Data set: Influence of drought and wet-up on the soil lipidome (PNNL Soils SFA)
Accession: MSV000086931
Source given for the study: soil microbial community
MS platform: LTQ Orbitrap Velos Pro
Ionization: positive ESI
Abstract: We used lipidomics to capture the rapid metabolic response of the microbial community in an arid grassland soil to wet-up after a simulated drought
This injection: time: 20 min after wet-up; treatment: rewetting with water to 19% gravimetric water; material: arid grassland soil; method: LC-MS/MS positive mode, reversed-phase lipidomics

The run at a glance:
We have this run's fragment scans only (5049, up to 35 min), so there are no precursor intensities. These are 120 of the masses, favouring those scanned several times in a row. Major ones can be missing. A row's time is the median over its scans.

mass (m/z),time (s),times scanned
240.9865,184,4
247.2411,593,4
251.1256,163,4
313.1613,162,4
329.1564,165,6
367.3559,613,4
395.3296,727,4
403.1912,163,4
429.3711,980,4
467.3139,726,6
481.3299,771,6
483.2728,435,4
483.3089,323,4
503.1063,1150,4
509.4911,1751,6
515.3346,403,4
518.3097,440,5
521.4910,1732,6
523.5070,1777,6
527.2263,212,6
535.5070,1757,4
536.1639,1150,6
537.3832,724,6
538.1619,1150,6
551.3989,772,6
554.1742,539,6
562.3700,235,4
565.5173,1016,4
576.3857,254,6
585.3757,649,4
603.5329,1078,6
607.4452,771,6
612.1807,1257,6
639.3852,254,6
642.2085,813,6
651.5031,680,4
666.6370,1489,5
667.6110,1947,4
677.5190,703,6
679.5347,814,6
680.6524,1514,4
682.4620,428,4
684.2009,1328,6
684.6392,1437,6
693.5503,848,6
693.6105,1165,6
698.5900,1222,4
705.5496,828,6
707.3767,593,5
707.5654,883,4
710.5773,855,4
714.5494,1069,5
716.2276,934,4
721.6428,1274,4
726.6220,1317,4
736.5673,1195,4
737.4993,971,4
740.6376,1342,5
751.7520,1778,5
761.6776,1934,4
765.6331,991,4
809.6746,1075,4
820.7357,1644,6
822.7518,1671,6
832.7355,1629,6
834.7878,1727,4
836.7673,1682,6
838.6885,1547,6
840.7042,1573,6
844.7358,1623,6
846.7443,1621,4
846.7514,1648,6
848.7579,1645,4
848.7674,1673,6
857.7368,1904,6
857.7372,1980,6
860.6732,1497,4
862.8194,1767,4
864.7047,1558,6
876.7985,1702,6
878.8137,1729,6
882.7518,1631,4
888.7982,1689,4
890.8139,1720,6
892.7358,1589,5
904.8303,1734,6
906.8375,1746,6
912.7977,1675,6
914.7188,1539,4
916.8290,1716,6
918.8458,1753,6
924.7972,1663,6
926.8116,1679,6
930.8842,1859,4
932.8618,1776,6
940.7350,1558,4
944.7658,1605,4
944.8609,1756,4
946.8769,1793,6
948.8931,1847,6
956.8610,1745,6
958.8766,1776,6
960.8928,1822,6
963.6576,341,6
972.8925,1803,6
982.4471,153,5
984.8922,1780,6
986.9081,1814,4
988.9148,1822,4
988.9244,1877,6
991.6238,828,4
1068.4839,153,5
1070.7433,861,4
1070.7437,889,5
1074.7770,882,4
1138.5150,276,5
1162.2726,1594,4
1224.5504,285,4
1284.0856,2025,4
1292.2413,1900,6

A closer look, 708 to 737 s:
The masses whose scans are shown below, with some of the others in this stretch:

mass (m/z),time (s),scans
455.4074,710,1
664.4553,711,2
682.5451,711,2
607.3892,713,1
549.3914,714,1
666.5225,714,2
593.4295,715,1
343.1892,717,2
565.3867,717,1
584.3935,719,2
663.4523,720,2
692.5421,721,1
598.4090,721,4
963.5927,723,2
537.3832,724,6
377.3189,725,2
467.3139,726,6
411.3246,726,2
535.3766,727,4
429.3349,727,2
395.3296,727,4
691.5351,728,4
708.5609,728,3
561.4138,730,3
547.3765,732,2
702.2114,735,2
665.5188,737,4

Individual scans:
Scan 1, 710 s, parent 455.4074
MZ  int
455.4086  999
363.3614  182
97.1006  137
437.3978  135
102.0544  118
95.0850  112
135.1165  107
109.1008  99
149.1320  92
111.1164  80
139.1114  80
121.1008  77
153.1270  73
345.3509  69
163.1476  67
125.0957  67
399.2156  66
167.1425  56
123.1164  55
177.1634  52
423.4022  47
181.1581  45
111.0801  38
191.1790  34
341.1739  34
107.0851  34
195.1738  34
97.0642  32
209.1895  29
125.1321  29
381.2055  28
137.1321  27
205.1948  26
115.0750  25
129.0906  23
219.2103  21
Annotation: C28H55O4+; most likely C28H54O4 as [M+H]+. No structure assigned. Confidence 0.71.
Peak formulas, by exact mass: 455.4086 = precursor | 437.3978 = C28H53O3+ loss of H2O | 363.3614 = C25H47O+ loss of C3H8O3 | 345.3509 = C25H45+ | 219.2103 = C16H27+ | 209.1895 = C14H25O+ | 205.1948 = C15H25+ | 195.1738 = C13H23O+ | 191.1790 = C14H23+ | 181.1581 = C12H21O+ | 177.1634 = C13H21+ | 167.1425 = C11H19O+ | 163.1476 = C12H19+ | 153.1270 = C10H17O+ | 149.1320 = C11H17+ | 139.1114 = C9H15O+ | 137.1321 = C10H17+ | 135.1165 = C10H15+ | 129.0906 = C7H13O2+ | 125.1321 = C9H17+ | 125.0957 = C8H13O+ | 123.1164 = C9H15+ | 121.1008 = C9H13+ | 115.0750 = C6H11O2+ | 111.1164 = C8H15+ | 111.0801 = C7H11O+ | 109.1008 = C8H13+ | 107.0851 = C8H11+ | 97.1006 = C7H13+ | 97.0642 = C6H9O+ | 95.0850 = C7H11+

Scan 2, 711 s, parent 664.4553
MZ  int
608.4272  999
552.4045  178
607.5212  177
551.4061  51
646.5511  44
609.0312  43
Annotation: Tentative composition C42H64O4P+. What was isolated is the M+1 isotope of that ion.

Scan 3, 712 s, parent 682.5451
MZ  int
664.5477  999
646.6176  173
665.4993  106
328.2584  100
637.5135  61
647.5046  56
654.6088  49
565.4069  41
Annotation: Tentative composition C37H72N5O6+. Another ion of the same compound would help confirm this. Some main peaks are unassigned, so the spectrum may be mixed.

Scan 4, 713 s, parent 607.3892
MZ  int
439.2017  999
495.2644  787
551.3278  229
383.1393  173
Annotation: C38H56O4P+; most likely C38H55O4P as [M+H]+. No structure assigned. Confidence 0.88.
Structure candidates for C38H55O4P [M+H]+, most likely first: 0.16 CC(C)(C)c1ccc(OP(=O)(Oc2ccc(C(C)(C)C)cc2C(C)(C)C)Oc2ccc(C(C)(C)C)cc2C(C)(C)C)cc1 (in silico) | 0.04 (2-tert-butylphenyl) bis(2,4-ditert-butylphenyl) phosphate, CC(C)(C)c1ccc(OP(=O)(Oc2ccccc2C(C)(C)C)Oc2ccc(C(C)(C)C)cc2C(C)(C)C)c(C(C)(C)C)c1 | 0.80 something else
Peak formulas, by exact mass: 551.3278 = C34H48O4P+ loss of C4H8 | 495.2644 = C30H40O4P+ | 439.2017 = C26H32O4P+ | 383.1393 = C22H24O4P+

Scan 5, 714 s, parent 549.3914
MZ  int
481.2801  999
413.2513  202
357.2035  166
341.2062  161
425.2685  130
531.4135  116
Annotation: Tentative composition C36H53O4+. This scan alone may not settle the call. Some main peaks are unassigned, so the spectrum may be mixed.

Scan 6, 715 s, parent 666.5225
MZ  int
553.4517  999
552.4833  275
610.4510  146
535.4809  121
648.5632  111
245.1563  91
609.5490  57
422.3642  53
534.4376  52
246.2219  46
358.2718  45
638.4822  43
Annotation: Tentative composition C37H69N4O6+. What was isolated is the M+1 isotope of that ion.

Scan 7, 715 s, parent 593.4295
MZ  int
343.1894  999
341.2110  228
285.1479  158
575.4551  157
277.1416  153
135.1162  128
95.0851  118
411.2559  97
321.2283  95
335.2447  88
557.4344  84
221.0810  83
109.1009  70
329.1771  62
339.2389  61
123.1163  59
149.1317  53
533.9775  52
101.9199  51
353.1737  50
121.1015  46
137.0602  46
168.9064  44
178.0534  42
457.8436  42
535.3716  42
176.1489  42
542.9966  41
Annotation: Fragments with one fitting formula: 149.1317 C11H17+, 135.1162 C10H15+, 123.1163 C9H15+, 109.1009 C8H13+, 95.0851 C7H11+. Tentative formulas, best first: C37H57N2O4+ 0.14.

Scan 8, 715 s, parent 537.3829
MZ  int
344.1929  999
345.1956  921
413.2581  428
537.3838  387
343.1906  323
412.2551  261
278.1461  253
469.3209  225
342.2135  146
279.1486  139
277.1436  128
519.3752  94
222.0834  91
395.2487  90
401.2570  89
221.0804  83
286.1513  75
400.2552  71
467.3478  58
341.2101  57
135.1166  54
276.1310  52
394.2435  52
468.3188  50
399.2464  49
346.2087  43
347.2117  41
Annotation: Tentative composition C35H51O4+. What was isolated is the M+2 isotope of that ion.

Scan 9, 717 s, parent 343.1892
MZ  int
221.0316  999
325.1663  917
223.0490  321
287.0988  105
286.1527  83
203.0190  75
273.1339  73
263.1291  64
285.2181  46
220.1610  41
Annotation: Ion formula C21H27O4+; adduct and structure open. This scan alone may not settle the call. Some main peaks are unassigned, so the spectrum may be mixed.

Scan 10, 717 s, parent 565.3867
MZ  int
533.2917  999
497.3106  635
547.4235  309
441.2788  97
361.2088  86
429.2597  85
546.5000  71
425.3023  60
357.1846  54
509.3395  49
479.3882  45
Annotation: Ion formula C36H53O5+; adduct and structure open. This scan alone may not settle the call. Some main peaks are unassigned, so the spectrum may be mixed.

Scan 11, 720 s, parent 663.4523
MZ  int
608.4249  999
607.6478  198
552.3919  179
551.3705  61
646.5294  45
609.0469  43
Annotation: Ion formula C42H64O4P+; adduct and structure open. This scan alone may not settle the call.

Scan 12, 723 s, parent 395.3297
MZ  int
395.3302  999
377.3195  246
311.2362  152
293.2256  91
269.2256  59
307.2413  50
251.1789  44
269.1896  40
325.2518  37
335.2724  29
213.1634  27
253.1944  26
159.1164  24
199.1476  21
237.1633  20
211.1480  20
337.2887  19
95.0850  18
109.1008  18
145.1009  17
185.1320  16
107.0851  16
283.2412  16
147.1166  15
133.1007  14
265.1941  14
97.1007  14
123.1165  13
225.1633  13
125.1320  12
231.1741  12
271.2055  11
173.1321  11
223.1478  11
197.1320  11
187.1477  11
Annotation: Ion formula C28H43O+; adduct and structure open. Confidence 1.00.
Peak formulas, by exact mass: 395.3302 = precursor | 377.3195 = C28H41+ loss of H2O | 337.2887 = C25H37+ loss of C3H6O | 335.2724 = C25H35+ loss of C3H8O | 325.2518 = C23H33O+ loss of C5H10 | 311.2362 = C22H31O+ loss of C6H12 | 307.2413 = C23H31+ loss of C5H12O | 293.2256 = C22H29+ | 283.2412 = C21H31+ | 271.2055 = C19H27O+ | 269.2256 = C20H29+ | 269.1896 = C19H25O+ | 265.1941 = C20H25+ | 253.1944 = C19H25+ | 251.1789 = C19H23+ | 237.1633 = C18H21+ | 231.1741 = C16H23O+ | 225.1633 = C17H21+ | 223.1478 = C17H19+ | 213.1634 = C16H21+ | 211.1480 = C16H19+ | 199.1476 = C15H19+ | 197.1320 = C15H17+ | 187.1477 = C14H19+ | 185.1320 = C14H17+ | 173.1321 = C13H17+ | 159.1164 = C12H15+ | 147.1166 = C11H15+ | 145.1009 = C11H13+ | 133.1007 = C10H13+ | 125.1320 = C9H17+ | 123.1165 = C9H15+ | 109.1008 = C8H13+ | 107.0851 = C8H11+ | 97.1007 = C7H13+ | 95.0850 = C7H11+

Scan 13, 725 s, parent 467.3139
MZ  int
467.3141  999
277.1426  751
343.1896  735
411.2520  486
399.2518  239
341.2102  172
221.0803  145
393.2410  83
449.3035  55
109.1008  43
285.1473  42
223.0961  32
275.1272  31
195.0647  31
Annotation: Tentative composition C30H43O4+. May be an in-source fragment. Confidence 0.90.
Peak formulas, by exact mass: 467.3141 = precursor | 449.3035 = C30H41O3+ loss of H2O | 411.2520 = C26H35O4+ loss of C4H8 | 399.2518 = C25H35O4+ loss of C5H8 | 393.2410 = C26H33O3+ loss of C4H10O | 343.1896 = C21H27O4+ | 341.2102 = C22H29O3+ | 285.1473 = C18H21O3+ | 277.1426 = C16H21O4+ | 275.1272 = C16H19O4+ | 223.0961 = C12H15O4+ | 221.0803 = C12H13O4+ | 195.0647 = C10H11O4+ | 109.1008 = C8H13+

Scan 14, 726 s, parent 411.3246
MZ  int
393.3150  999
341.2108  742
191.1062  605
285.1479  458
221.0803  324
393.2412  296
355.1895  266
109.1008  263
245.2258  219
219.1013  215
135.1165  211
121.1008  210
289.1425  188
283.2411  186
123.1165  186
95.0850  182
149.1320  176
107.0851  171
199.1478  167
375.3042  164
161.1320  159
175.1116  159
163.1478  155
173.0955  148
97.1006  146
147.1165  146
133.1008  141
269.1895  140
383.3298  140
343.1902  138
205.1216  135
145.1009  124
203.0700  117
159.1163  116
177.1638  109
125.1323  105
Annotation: Ion formula C28H43O2+; adduct and structure open. Another ion of the same compound would help confirm this. Confidence 0.95.
Peak formulas, by exact mass: 393.3150 = C28H41O+ loss of H2O | 383.3298 = C27H43O+ loss of CO | 375.3042 = C28H39+ loss of 2 H2O | 283.2411 = C21H31+ | 269.1895 = C19H25O+ | 245.2258 = C18H29+ | 205.1216 = C13H17O2+ | 199.1478 = C15H19+ | 191.1062 = C12H15O2+ | 177.1638 = C13H21+ | 175.1116 = C12H15O+ | 173.0955 = C12H13O+ | 163.1478 = C12H19+ | 161.1320 = C12H17+ | 159.1163 = C12H15+ | 149.1320 = C11H17+ | 147.1165 = C11H15+ | 145.1009 = C11H13+ | 135.1165 = C10H15+ | 133.1008 = C10H13+ | 125.1323 = C9H17+ | 123.1165 = C9H15+ | 121.1008 = C9H13+ | 109.1008 = C8H13+ | 107.0851 = C8H11+ | 97.1006 = C7H13+ | 95.0850 = C7H11+

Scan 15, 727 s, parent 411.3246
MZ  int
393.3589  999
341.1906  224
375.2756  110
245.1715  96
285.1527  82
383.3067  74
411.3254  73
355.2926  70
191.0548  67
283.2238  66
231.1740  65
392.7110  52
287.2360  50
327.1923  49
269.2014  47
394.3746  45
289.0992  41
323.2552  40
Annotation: Ion formula C28H43O2+; adduct and structure open. Another ion of the same compound would help confirm this. Some main peaks are unassigned, so the spectrum may be mixed.

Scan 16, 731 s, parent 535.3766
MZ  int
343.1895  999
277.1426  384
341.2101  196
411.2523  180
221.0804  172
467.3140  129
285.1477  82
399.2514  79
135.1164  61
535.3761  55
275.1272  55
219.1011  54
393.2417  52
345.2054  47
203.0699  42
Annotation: Tentative composition C35H51O4+. Confidence 0.76.
Peak formulas, by exact mass: 535.3761 = precursor | 467.3140 = C30H43O4+ loss of C5H8 | 411.2523 = C26H35O4+ | 399.2514 = C25H35O4+ | 393.2417 = C26H33O3+ | 345.2054 = C21H29O4+ | 343.1895 = C21H27O4+ | 341.2101 = C22H29O3+ | 285.1477 = C18H21O3+ | 277.1426 = C16H21O4+ | 275.1272 = C16H19O4+ | 221.0804 = C12H13O4+ | 219.1011 = C13H15O3+ | 203.0699 = C12H11O3+ | 135.1164 = C10H15+

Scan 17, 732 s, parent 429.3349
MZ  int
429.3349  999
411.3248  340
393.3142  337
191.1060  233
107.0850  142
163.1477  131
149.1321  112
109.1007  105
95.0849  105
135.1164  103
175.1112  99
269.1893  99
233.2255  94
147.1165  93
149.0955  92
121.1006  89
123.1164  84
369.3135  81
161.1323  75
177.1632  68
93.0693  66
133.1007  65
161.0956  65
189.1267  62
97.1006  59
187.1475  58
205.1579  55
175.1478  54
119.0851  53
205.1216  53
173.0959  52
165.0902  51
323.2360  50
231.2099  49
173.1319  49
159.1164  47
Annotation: C28H45O3+; most likely C28H44O3 as [M+H]+. No structure assigned. Confidence 0.73.
Structure candidates for C28H44O3 [M+H]+, most likely first: 0.18 Ergosterol peroxide, CC(C)C(C)C=CC(C)C1CCC2C1(C)CCC1C23C=CC2(CC(O)CCC12C)OO3 | 0.07 CC1=CCCC2(C)C(CCC2C(C)C=CC(C)C(C)C)C(=O)CC2OC(CC1)CC2=O | 0.03 CC(C)C(C)C=CC(C)C1CCC2C(=CC3OOCC4=C3CC(O)CC4)CCCC21C | 0.72 something else
Peak formulas, by exact mass: 429.3349 = precursor | 411.3248 = C28H43O2+ loss of H2O | 393.3142 = C28H41O+ loss of 2 H2O | 369.3135 = C26H41O+ loss of C2H4O2 | 269.1893 = C19H25O+ | 233.2255 = C17H29+ | 231.2099 = C17H27+ | 205.1579 = C14H21O+ | 205.1216 = C13H17O2+ | 191.1060 = C12H15O2+ | 189.1267 = C13H17O+ | 187.1475 = C14H19+ | 177.1632 = C13H21+ | 175.1478 = C13H19+ | 175.1112 = C12H15O+ | 173.1319 = C13H17+ | 173.0959 = C12H13O+ | 165.0902 = C10H13O2+ | 163.1477 = C12H19+ | 161.1323 = C12H17+ | 161.0956 = C11H13O+ | 159.1164 = C12H15+ | 149.1321 = C11H17+ | 149.0955 = C10H13O+ | 147.1165 = C11H15+ | 135.1164 = C10H15+ | 133.1007 = C10H13+ | 123.1164 = C9H15+ | 121.1006 = C9H13+ | 119.0851 = C9H11+ | 109.1007 = C8H13+ | 107.0850 = C8H11+ | 97.1006 = C7H13+ | 95.0849 = C7H11+ | 93.0693 = C7H9+

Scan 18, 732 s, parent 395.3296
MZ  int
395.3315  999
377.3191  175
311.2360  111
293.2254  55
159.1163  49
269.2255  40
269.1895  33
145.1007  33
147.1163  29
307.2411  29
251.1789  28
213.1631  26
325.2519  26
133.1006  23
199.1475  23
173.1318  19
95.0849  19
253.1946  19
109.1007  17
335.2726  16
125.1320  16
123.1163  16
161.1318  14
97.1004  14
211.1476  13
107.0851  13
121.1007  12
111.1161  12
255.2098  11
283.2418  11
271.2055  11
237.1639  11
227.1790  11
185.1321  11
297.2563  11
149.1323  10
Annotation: Ion formula C28H43O+; adduct and structure open. Confidence 1.00.
Structure candidates, most likely first: 0.06 ergosta-5,7,22,24(28)-tetraen-3beta-ol, C=C(C=CC(C)C1CCC2C3=CC=C4CC(O)CCC4(C)C3CCC21C)C(C)C as [M+H]+ | 0.04 Cerevisterol, CC(C)C(C)C=CC(C)C1CCC2C3=CC(O)C4(O)CC(O)CCC4(C)C3CCC21C as [M+H-2H2O]+ | 0.90 something else
Peak formulas, by exact mass: 395.3315 = precursor | 377.3191 = C28H41+ loss of H2O | 335.2726 = C25H35+ loss of C3H8O | 325.2519 = C23H33O+ loss of C5H10 | 311.2360 = C22H31O+ loss of C6H12 | 307.2411 = C23H31+ loss of C5H12O | 297.2563 = C22H33+ loss of C6H10O | 293.2254 = C22H29+ | 283.2418 = C21H31+ | 271.2055 = C19H27O+ | 269.2255 = C20H29+ | 269.1895 = C19H25O+ | 255.2098 = C19H27+ | 253.1946 = C19H25+ | 251.1789 = C19H23+ | 237.1639 = C18H21+ | 227.1790 = C17H23+ | 213.1631 = C16H21+ | 211.1476 = C16H19+ | 199.1475 = C15H19+ | 185.1321 = C14H17+ | 173.1318 = C13H17+ | 161.1318 = C12H17+ | 159.1163 = C12H15+ | 149.1323 = C11H17+ | 147.1163 = C11H15+ | 145.1007 = C11H13+ | 133.1006 = C10H13+ | 125.1320 = C9H17+ | 123.1163 = C9H15+ | 121.1007 = C9H13+ | 111.1161 = C8H15+ | 109.1007 = C8H13+ | 107.0851 = C8H11+ | 97.1004 = C7H13+ | 95.0849 = C7H11+

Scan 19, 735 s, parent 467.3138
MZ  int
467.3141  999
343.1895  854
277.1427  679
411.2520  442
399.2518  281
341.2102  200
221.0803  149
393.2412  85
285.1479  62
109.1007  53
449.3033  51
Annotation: Tentative composition C30H43O4+. Confidence 0.90.
Structure candidates, most likely first: 0.27 C=C(C)C1CCC(C)(O)C(C2=C(O)C(CC=C(C)C)(CC=C(C)C)C(=O)C(C(=O)C(C)C)=C2O)C1 as [M+H-H2O]+ | 0.07 CC(C)=CCC1CC2(C)C(=O)C(C(=O)C(C)C)(C(=O)C3=C2OC(C)(C)C=C3)C1(C)CC=C(C)C as [M+H]+ | 0.05 CC(C)=CCC1(CC=C(C)C)C(=O)C(C(=O)C(C)C)=C(O)C2=C1OC(C)(C)C1CCC(C)(O)C1C2 as [M+H-H2O]+ | 0.61 something else
Peak formulas, by exact mass: 467.3141 = precursor | 449.3033 = C30H41O3+ loss of H2O | 411.2520 = C26H35O4+ loss of C4H8 | 399.2518 = C25H35O4+ loss of C5H8 | 393.2412 = C26H33O3+ loss of C4H10O | 343.1895 = C21H27O4+ | 341.2102 = C22H29O3+ | 285.1479 = C18H21O3+ | 277.1427 = C16H21O4+ | 221.0803 = C12H13O4+ | 109.1007 = C8H13+

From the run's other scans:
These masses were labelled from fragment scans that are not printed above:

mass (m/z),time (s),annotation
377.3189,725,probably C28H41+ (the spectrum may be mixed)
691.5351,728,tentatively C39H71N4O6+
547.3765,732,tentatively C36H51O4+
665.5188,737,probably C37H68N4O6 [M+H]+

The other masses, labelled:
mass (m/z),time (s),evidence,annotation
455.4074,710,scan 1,probably C28H54O4 [M+H]+
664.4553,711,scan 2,perhaps an isotope peak of C42H64O4P+
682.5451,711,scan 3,tentatively C37H72N5O6+ (the spectrum may be mixed)
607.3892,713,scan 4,probably C38H55O4P [M+H]+
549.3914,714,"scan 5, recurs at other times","tentatively C36H53O4+ (the spectrum may be mixed) (perhaps background, or a peak's tail)"
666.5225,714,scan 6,perhaps an isotope peak of C37H69N4O6+
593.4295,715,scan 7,unknown
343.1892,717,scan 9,probably C21H27O4+ (the spectrum may be mixed)
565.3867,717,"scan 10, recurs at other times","probably C36H53O5+ (the spectrum may be mixed) (perhaps background, or a peak's tail)"
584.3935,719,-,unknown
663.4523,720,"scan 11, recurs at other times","probably C42H64O4P+ (perhaps background, or a peak's tail)"
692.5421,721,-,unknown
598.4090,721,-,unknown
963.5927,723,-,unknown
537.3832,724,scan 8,perhaps an isotope peak of C35H51O4+
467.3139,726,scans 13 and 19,tentatively C30H43O4+
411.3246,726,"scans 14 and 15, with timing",probably [M+H-H2O]+ of the molecule that gives 429.3349 (C28H44O3)
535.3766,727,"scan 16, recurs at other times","tentatively C35H51O4+ (perhaps background, or a peak's tail)"
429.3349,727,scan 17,probably C28H44O3 [M+H]+
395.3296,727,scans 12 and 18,C28H43O+
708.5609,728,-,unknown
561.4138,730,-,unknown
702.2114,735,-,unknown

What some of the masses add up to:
- At 727 s, 2 masses probably come from one molecule, C28H44O3: 429.3349 [M+H]+ and 411.3246 [M+H-H2O]+.